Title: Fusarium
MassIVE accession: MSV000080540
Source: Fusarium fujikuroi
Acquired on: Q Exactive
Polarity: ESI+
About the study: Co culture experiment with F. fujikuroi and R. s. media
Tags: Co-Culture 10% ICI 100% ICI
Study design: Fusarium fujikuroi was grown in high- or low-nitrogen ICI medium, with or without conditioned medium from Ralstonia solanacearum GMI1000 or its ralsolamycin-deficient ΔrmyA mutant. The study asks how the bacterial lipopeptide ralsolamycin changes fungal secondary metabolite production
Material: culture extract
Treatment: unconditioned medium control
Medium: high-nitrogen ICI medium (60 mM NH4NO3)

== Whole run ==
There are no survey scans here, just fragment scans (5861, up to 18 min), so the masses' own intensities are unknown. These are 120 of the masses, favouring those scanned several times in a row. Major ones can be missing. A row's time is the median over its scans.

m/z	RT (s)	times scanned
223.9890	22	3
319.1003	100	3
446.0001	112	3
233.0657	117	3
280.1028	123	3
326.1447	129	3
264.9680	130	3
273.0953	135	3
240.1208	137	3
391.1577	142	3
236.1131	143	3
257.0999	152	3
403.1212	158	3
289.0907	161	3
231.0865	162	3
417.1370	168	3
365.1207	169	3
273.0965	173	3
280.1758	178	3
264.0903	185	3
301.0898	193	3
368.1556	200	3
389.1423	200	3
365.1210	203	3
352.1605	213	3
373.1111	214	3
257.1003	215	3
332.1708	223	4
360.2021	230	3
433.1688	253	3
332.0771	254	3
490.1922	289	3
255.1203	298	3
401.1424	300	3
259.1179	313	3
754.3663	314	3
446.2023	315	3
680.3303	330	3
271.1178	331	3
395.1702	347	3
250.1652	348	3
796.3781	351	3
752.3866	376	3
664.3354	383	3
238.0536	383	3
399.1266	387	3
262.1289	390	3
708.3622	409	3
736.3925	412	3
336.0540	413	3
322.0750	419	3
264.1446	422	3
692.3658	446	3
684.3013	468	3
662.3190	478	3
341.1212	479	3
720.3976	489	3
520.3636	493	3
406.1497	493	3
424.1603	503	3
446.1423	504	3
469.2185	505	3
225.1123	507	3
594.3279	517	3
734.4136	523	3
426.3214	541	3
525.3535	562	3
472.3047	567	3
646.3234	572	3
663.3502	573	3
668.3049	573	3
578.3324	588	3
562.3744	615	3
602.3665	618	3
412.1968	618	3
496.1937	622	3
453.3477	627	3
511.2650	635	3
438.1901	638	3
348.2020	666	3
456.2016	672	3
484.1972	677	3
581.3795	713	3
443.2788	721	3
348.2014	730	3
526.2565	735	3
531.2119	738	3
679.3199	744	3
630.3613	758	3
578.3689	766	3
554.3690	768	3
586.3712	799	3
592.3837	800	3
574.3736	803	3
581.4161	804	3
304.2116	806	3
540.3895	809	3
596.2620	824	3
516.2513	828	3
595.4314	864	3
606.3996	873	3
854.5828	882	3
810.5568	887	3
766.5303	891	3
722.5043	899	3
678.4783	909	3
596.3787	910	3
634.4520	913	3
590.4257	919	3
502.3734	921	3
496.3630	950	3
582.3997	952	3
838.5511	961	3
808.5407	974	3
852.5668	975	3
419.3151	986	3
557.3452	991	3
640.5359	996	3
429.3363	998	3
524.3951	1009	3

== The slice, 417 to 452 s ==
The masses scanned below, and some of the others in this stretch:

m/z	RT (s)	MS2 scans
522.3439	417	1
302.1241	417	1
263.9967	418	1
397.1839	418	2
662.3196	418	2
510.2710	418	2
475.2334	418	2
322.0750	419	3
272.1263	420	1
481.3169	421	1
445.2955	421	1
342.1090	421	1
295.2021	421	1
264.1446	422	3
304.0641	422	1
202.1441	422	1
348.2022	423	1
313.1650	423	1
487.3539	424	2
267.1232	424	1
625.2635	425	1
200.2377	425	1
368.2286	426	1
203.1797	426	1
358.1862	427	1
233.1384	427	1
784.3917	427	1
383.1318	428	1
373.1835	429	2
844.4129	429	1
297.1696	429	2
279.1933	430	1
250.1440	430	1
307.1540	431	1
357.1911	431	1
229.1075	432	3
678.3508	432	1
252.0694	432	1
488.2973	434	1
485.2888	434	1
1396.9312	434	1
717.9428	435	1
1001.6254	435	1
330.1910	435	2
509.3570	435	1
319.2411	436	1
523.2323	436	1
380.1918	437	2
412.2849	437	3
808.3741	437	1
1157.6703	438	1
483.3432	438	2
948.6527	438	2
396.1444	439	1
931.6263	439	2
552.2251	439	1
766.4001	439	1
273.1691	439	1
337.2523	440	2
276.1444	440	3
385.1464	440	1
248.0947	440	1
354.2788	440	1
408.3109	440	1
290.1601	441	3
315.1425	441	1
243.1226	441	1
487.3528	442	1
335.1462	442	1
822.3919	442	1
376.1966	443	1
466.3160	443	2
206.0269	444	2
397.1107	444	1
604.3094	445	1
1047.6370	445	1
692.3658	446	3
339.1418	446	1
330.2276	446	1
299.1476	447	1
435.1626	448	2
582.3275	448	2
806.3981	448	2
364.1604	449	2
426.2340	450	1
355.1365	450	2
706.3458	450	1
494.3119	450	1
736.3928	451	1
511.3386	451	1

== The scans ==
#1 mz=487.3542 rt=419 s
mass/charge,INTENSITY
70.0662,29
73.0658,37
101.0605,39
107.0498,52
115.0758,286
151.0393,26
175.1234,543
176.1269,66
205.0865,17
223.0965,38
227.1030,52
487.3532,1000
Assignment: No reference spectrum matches. Tentative formulas, best first: C29H47N2O4+ 0.16. Fragments with one fitting formula: 115.0758 C6H11O2+, 107.0498 C7H7O+, 101.0605 C5H9O2+, 73.0658 C4H9O+.

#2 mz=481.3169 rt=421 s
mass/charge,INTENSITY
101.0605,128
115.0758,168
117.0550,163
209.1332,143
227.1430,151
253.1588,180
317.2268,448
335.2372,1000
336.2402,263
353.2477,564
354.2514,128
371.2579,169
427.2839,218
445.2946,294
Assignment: Likely formula C27H44O7 ([M+H]+, ion C27H45O7+). Class: Steroids and steroid derivatives.

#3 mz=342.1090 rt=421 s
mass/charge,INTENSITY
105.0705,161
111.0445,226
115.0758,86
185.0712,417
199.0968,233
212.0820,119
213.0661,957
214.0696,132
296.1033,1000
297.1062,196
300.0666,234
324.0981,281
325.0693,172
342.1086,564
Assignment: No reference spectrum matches. Tentative formulas, best first: C15H18F2N3O2S+ 0.57. The first would be C15H17F2N3O2S as [M+H]+. Fragments with one fitting formula: 115.0758 C6H11O2+, 111.0445 C6H7O2+, 105.0705 C8H9+.

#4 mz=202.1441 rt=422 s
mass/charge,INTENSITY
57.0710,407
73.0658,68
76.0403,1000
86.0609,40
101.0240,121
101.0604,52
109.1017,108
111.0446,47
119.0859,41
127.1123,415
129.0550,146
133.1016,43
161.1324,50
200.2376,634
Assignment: Likely formula C10H19NO3 ([M+H]+, ion C10H20NO3+).

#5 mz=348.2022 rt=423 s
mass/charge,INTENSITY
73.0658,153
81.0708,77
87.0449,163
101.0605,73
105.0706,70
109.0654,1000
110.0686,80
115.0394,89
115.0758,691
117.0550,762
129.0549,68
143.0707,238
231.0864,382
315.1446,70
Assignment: Best ion formula, uncertain: C16H30NO7+.

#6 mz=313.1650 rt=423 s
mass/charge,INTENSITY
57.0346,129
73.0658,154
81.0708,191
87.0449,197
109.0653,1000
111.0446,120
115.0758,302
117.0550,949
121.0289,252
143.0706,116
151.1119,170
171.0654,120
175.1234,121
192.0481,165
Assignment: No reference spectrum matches. Tentative formulas, best first: C16H25O6+ 0.44. Neutral losses: C6H10O5 to 151.1119. Fragments with one fitting formula: 117.0550 C5H9O3+, 115.0758 C6H11O2+, 109.0653 C7H9O+, 87.0449 C4H7O2+, 81.0708 C6H9+.

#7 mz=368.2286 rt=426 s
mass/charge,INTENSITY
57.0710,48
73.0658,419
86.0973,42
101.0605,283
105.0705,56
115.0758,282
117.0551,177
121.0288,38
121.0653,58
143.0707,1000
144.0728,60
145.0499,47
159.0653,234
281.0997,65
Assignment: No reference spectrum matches. Tentative formulas, best first: C16H34NO8+ 0.16. Fragments with one fitting formula: 121.0653 C8H9O+, 117.0551 C5H9O3+, 115.0758 C6H11O2+, 105.0705 C8H9+, 101.0605 C5H9O2+.

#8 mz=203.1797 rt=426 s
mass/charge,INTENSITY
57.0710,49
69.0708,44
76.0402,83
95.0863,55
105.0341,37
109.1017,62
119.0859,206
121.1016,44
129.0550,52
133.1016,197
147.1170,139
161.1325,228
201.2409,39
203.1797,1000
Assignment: Composition C15H23+; not identified further.

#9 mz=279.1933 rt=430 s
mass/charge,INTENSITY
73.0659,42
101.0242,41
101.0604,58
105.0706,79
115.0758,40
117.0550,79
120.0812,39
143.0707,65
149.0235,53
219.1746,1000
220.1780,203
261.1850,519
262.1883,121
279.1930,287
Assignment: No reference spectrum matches. No confident formula. Fragments with one fitting formula: 117.0550 C5H9O3+, 101.0604 C5H9O2+.

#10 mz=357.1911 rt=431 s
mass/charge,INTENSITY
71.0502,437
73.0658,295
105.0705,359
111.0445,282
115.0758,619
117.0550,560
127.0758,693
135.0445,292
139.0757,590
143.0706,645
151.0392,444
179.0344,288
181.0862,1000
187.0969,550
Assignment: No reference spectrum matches. No confident formula. Fragments with one fitting formula: 127.0758 C7H11O2+, 117.0550 C5H9O3+, 115.0758 C6H11O2+, 105.0705 C8H9+, 73.0658 C4H9O+.

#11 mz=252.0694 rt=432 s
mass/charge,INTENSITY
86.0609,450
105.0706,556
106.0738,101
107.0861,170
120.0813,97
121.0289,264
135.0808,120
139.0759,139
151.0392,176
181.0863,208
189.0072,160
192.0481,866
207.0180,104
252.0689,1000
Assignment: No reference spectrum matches. Tentative formulas, best first: C12H14NO3S+ 0.38. Neutral losses: C2H4O2 to 192.0481. Fragments with one fitting formula: 135.0808 C9H11O+, 120.0813 C8H10N+, 107.0861 C8H11+, 105.0706 C8H9+, 86.0609 C4H8NO+.

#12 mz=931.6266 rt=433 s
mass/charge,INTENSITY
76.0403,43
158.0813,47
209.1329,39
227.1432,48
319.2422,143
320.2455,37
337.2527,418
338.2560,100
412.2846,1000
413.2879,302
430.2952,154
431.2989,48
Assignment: Composition C52H87N2O12+; not identified further. Class: Steroids and steroid derivatives.

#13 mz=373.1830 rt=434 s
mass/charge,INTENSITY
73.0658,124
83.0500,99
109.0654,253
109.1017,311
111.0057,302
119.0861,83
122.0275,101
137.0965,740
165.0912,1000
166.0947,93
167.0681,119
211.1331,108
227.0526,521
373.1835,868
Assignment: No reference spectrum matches. Tentative formulas, best first: C16H30NaO8+ 0.11. Fragments with one fitting formula: 137.0965 C9H13O+, 119.0861 C9H11+, 109.1017 C8H13+, 109.0654 C7H9O+, 83.0500 C5H7O+.

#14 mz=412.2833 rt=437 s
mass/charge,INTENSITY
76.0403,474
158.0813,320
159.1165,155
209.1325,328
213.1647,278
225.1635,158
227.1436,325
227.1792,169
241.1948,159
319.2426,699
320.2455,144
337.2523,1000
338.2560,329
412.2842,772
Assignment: Composition C26H38NO3+; not identified further. Class: Steroids and steroid derivatives. May be an in-source fragment.

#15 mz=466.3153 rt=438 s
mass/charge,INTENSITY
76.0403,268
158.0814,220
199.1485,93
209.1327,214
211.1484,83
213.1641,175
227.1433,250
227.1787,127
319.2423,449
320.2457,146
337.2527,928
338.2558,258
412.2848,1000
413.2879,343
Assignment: [M+H]+ of C26H43NO6. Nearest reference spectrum glycocholic acid, CC(CCC(=O)NCC(=O)O)C1CCC2C3C(O)CC4CC(O)CCC4(C)C3CC(O)C12C; the fit is partial, so an isomer is as likely. (Lipids and lipid-like molecules / Steroids and steroid derivatives)

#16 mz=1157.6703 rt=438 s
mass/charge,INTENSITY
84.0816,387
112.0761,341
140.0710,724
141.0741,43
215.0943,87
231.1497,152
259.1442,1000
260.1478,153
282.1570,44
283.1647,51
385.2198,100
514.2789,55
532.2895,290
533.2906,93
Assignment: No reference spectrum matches. No confident formula. Fragments with one fitting formula: 140.0710 C7H10NO2+, 112.0761 C6H10NO+, 84.0816 C5H10N+.

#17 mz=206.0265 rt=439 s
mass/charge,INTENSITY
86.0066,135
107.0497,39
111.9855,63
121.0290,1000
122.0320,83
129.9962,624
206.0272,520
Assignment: Likely formula C10H7NO2S ([M+H]+, ion C10H8NO2S+). Class: Organooxygen compounds.
Structure candidates for C10H7NO2S [M+H]+, most likely first:
- (4-hydroxyphenyl)-(1,3-thiazol-2-yl)methanone, O=C(c1ccc(O)cc1)c1nccs1 (0.44)
- (2-hydroxyphenyl)-(1,3-thiazol-2-yl)methanone, O=C(c1nccs1)c1ccccc1O (0.32)
- not listed (0.24)

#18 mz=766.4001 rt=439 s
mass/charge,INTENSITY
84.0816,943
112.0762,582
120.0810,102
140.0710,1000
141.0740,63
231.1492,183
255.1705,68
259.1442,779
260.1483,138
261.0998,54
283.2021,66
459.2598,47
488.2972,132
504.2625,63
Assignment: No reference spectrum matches. No confident formula. Fragments with one fitting formula: 140.0710 C7H10NO2+, 120.0810 C8H10N+, 112.0762 C6H10NO+, 84.0816 C5H10N+.

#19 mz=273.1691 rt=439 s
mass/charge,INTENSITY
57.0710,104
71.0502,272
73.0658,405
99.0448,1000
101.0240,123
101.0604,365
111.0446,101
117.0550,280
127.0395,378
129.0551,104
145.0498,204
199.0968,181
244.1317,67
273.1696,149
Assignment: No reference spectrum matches. No confident formula. Fragments with one fitting formula: 127.0395 C6H7O3+, 117.0550 C5H9O3+, 101.0604 C5H9O2+, 99.0448 C5H7O2+, 73.0658 C4H9O+.

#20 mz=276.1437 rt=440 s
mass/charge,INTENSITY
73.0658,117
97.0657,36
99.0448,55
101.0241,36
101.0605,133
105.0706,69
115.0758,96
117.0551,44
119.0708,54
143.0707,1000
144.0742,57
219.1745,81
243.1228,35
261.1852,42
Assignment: Best ion formula, uncertain: C12H22NO6+. A better scan would help confirm this.

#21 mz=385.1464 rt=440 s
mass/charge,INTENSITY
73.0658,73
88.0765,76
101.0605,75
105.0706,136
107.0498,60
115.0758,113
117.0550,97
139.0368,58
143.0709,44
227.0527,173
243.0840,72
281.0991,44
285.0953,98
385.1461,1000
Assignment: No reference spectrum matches. No confident formula. Fragments with one fitting formula: 117.0550 C5H9O3+, 115.0758 C6H11O2+, 105.0706 C8H9+, 101.0605 C5H9O2+, 88.0765 C4H10NO+.

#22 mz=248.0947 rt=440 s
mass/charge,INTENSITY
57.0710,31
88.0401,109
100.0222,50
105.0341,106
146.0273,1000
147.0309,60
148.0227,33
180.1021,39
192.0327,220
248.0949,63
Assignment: Likely formula C10H17NO4S ([M+H]+, ion C10H18NO4S+). Class: Carboxylic acids and derivatives.

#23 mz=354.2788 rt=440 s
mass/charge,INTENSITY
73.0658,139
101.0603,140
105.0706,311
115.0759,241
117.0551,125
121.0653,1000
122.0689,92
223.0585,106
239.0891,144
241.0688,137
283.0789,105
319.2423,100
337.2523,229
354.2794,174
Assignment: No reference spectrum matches. Tentative formulas, best first: C24H36NO+ 0.77. The first would be C24H35NO as [M+H]+. Neutral losses: NH3 to 337.2523. Fragments with one fitting formula: 121.0653 C8H9O+, 105.0706 C8H9+.

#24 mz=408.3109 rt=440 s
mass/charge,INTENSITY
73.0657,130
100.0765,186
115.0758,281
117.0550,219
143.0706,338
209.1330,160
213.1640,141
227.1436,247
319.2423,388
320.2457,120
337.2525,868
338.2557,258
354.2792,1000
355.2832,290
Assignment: Tentatively CC(CCC(N)=O)C1CCC2C3C(O)CC4CC(O)CCC4(C)C3CC(O)C12C or a related isomer (C24H41NO4, [M+H]+). Class: Steroids and steroid derivatives.
Structure candidates for C24H41NO4 [M+H]+, most likely first:
- CC(CCC(N)=O)C1CCC2C3C(O)CC4CC(O)CCC4(C)C3CC(O)C12C (0.40)
- not listed (0.60)

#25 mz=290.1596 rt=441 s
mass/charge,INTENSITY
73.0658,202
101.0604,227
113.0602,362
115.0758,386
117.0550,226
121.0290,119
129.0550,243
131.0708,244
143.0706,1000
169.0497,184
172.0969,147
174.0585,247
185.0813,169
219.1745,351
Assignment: Likely formula C13H20O6 ([M+NH4]+, ion C13H24NO6+).

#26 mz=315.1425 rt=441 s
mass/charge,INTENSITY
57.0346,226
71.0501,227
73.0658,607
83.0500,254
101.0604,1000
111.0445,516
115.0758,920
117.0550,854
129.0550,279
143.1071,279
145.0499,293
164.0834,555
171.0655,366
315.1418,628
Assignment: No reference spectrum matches. No confident formula. Fragments with one fitting formula: 129.0550 C6H9O3+, 117.0550 C5H9O3+, 115.0758 C6H11O2+, 111.0445 C6H7O2+, 101.0604 C5H9O2+.

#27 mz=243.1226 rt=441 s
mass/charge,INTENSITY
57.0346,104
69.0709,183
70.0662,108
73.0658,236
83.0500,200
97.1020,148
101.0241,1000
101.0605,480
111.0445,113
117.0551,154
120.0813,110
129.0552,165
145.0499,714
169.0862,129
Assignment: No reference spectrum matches. No confident formula. Fragments with one fitting formula: 129.0552 C6H9O3+, 117.0551 C5H9O3+, 101.0605 C5H9O2+, 101.0241 C4H5O3+, 83.0500 C5H7O+.

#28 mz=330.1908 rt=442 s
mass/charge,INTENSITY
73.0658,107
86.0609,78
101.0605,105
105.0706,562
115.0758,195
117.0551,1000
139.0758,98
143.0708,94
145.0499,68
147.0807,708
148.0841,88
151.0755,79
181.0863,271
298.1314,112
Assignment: Best ion formula, uncertain: C16H28NO6+.

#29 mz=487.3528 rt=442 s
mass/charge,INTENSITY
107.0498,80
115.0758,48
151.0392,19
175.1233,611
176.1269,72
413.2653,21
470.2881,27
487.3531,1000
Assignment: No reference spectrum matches. Tentative formulas, best first: C29H47N2O4+ 0.40. Fragments with one fitting formula: 115.0758 C6H11O2+, 107.0498 C7H7O+.

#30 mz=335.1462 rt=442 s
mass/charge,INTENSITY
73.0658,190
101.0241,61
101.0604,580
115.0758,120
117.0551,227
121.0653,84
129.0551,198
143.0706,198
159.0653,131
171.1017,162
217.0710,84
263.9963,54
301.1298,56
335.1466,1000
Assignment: Best ion formula, uncertain: C16H24NaO6+. Another ion of the same compound would help confirm this.

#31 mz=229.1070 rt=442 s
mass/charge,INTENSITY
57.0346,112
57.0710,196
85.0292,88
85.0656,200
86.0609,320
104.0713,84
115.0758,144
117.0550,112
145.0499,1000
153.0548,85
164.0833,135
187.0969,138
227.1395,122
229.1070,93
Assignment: Best ion formula, uncertain: C11H17O5+. The call may need more than this one scan.
Structure candidates for C11H18O6 [M+H-H2O]+, most likely first:
- CC=C(C)C(=O)OC1OC(C)C(O)C(O)C1O (in silico) (0.06)
- CC=C(C)C(=O)OC1C(O)C(C)OC(O)C1O (in silico) (0.05)
- not listed (0.89)

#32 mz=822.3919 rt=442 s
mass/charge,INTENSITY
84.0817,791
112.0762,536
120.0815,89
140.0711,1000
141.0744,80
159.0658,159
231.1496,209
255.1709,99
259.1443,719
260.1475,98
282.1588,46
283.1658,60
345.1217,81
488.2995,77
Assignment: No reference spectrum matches. No confident formula. Fragments with one fitting formula: 140.0711 C7H10NO2+, 120.0815 C8H10N+, 112.0762 C6H10NO+, 84.0817 C5H10N+.

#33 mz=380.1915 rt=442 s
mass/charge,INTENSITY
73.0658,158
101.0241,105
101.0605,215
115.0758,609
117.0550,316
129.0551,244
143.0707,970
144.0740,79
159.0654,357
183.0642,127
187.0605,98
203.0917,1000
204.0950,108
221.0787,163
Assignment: Likely formula C16H26O9 ([M+NH4]+, ion C16H30NO9+).

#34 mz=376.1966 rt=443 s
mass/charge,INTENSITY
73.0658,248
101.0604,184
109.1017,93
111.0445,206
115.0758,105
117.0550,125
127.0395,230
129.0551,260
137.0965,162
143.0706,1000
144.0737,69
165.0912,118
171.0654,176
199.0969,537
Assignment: Best ion formula, uncertain: C17H30NO8+.

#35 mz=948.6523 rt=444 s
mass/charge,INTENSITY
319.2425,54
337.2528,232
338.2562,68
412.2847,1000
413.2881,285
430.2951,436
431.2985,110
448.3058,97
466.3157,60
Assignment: [2M+NH4]+ of C26H43NO6, probably glycocholic acid, CC(CCC(=O)NCC(=O)O)C1CCC2C3C(O)CC4CC(O)CCC4(C)C3CC(O)C12C. Class: Steroids and steroid derivatives. Another ion of the same compound would help confirm this.

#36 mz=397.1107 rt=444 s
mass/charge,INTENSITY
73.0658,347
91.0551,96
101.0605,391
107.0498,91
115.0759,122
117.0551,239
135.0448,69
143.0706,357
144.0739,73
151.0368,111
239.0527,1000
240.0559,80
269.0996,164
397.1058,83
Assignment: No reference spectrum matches. No confident formula. Fragments with one fitting formula: 117.0551 C5H9O3+, 115.0759 C6H11O2+, 107.0498 C7H7O+, 101.0605 C5H9O2+, 91.0551 C7H7+.

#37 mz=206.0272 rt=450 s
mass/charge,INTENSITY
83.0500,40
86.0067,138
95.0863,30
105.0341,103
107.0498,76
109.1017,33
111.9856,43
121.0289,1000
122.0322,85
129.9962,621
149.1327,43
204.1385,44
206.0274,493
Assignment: Likely formula C10H7NO2S ([M+H]+, ion C10H8NO2S+). Class: Organooxygen compounds.
Structure candidates for C10H7NO2S [M+H]+, most likely first:
- (4-hydroxyphenyl)-(1,3-thiazol-2-yl)methanone, O=C(c1ccc(O)cc1)c1nccs1 (0.44)
- (2-hydroxyphenyl)-(1,3-thiazol-2-yl)methanone, O=C(c1nccs1)c1ccccc1O (0.32)
- not listed (0.24)

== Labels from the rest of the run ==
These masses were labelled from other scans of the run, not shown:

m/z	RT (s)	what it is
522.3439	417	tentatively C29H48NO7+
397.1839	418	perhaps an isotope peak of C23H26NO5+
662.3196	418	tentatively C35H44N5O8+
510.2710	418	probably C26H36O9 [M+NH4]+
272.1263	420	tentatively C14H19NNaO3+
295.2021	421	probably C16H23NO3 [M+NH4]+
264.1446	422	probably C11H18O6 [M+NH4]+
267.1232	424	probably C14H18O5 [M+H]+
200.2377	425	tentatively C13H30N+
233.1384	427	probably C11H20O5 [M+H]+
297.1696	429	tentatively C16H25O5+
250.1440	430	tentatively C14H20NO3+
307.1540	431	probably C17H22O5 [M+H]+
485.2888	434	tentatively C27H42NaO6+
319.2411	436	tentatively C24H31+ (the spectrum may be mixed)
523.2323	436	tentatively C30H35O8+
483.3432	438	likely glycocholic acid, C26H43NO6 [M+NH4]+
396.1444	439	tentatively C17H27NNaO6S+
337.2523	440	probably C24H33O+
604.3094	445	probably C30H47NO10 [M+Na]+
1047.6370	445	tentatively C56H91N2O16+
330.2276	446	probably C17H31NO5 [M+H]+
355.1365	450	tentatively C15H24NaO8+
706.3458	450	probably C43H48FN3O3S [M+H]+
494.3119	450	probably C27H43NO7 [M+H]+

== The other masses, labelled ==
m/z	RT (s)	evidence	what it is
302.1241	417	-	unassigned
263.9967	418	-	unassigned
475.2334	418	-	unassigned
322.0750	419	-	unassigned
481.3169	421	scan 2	probably C27H44O7 [M+H]+
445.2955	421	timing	probably [M+H-2H2O]+ of the molecule that gives 481.3169 (C27H44O7)
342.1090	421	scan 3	unassigned
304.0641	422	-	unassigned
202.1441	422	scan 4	probably C10H19NO3 [M+H]+
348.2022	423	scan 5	tentatively C16H30NO7+
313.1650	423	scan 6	unassigned
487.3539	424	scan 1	unassigned
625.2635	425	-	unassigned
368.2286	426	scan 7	unassigned
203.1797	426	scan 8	C15H23+
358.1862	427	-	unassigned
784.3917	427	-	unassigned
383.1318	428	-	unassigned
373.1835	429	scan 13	unassigned
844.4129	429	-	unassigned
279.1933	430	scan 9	unassigned
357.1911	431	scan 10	unassigned
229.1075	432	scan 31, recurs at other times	tentatively C11H17O5+ (perhaps background, or a peak's tail)
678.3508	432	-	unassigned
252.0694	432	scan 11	unassigned
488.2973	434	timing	probably [M+Na]+ of the molecule that gives 483.3432 (likely glycocholic acid)
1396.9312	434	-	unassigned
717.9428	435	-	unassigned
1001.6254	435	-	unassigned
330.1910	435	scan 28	tentatively C16H28NO6+
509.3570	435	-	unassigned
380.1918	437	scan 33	probably C16H26O9 [M+NH4]+
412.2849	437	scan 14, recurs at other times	C26H38NO3+ (perhaps background, or a peak's tail)
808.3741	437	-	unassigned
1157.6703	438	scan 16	unassigned
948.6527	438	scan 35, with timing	probably [2M+NH4]+ of the molecule that gives 483.3432 (likely glycocholic acid)
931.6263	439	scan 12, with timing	probably [2M+H]+ of the molecule that gives 483.3432 (likely glycocholic acid)
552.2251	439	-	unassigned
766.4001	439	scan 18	unassigned
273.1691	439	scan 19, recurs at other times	unassigned (perhaps background, or a peak's tail)
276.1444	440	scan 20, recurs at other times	tentatively C12H22NO6+ (perhaps background, or a peak's tail)
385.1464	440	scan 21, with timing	probably [M+Na]+ of the molecule that gives 380.1918 (C16H26O9)
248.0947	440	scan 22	probably C10H17NO4S [M+H]+
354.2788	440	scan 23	unassigned
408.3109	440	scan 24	tentatively CC(CCC(N)=O)C1CCC2C3C(O)CC4CC(O)CCC4(C)C3CC(O)C12C or an isomer, C24H41NO4 [M+H]+
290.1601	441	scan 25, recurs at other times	probably C13H20O6 [M+NH4]+ (perhaps background, or a peak's tail)
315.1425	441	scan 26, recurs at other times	unassigned (perhaps background, or a peak's tail)
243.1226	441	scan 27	unassigned
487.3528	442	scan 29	unassigned
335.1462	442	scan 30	tentatively C16H24NaO6+
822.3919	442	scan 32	unassigned
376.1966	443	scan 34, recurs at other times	tentatively C17H30NO8+ (perhaps background, or a peak's tail)
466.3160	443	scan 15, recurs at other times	tentatively glycocholic acid or an isomer, C26H43NO6 [M+H]+ (perhaps background, or a peak's tail)
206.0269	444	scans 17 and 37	probably C10H7NO2S [M+H]+
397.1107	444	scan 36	unassigned
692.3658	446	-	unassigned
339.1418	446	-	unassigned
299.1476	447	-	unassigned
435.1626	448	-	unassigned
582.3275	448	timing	probably [M+H]+ of the molecule that gives 604.3094 (C30H47NO10)
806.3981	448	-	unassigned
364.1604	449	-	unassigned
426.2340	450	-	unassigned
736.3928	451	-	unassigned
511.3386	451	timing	probably [M+NH4]+ of the molecule that gives 494.3119 (C27H43NO7)

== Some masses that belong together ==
- At 421 s, 2 masses probably come from one molecule, C27H44O7: 481.3169 [M+H]+ and 445.2955 [M+H-2H2O]+.
- At 437 s, 2 masses probably come from one molecule, C16H26O9: 380.1918 [M+NH4]+ and 385.1464 [M+Na]+.
- At 438 s, 4 masses probably come from one molecule, likely glycocholic acid (C26H43NO6): 483.3432 [M+NH4]+, 488.2973 [M+Na]+, 931.6263 [2M+H]+ and 948.6527 [2M+NH4]+.
- At 445 s, 2 masses probably come from one molecule, C30H47NO10: 604.3094 [M+Na]+ and 582.3275 [M+H]+.
- At 450 s, 2 masses probably come from one molecule, C27H43NO7: 494.3119 [M+H]+ and 511.3386 [M+NH4]+.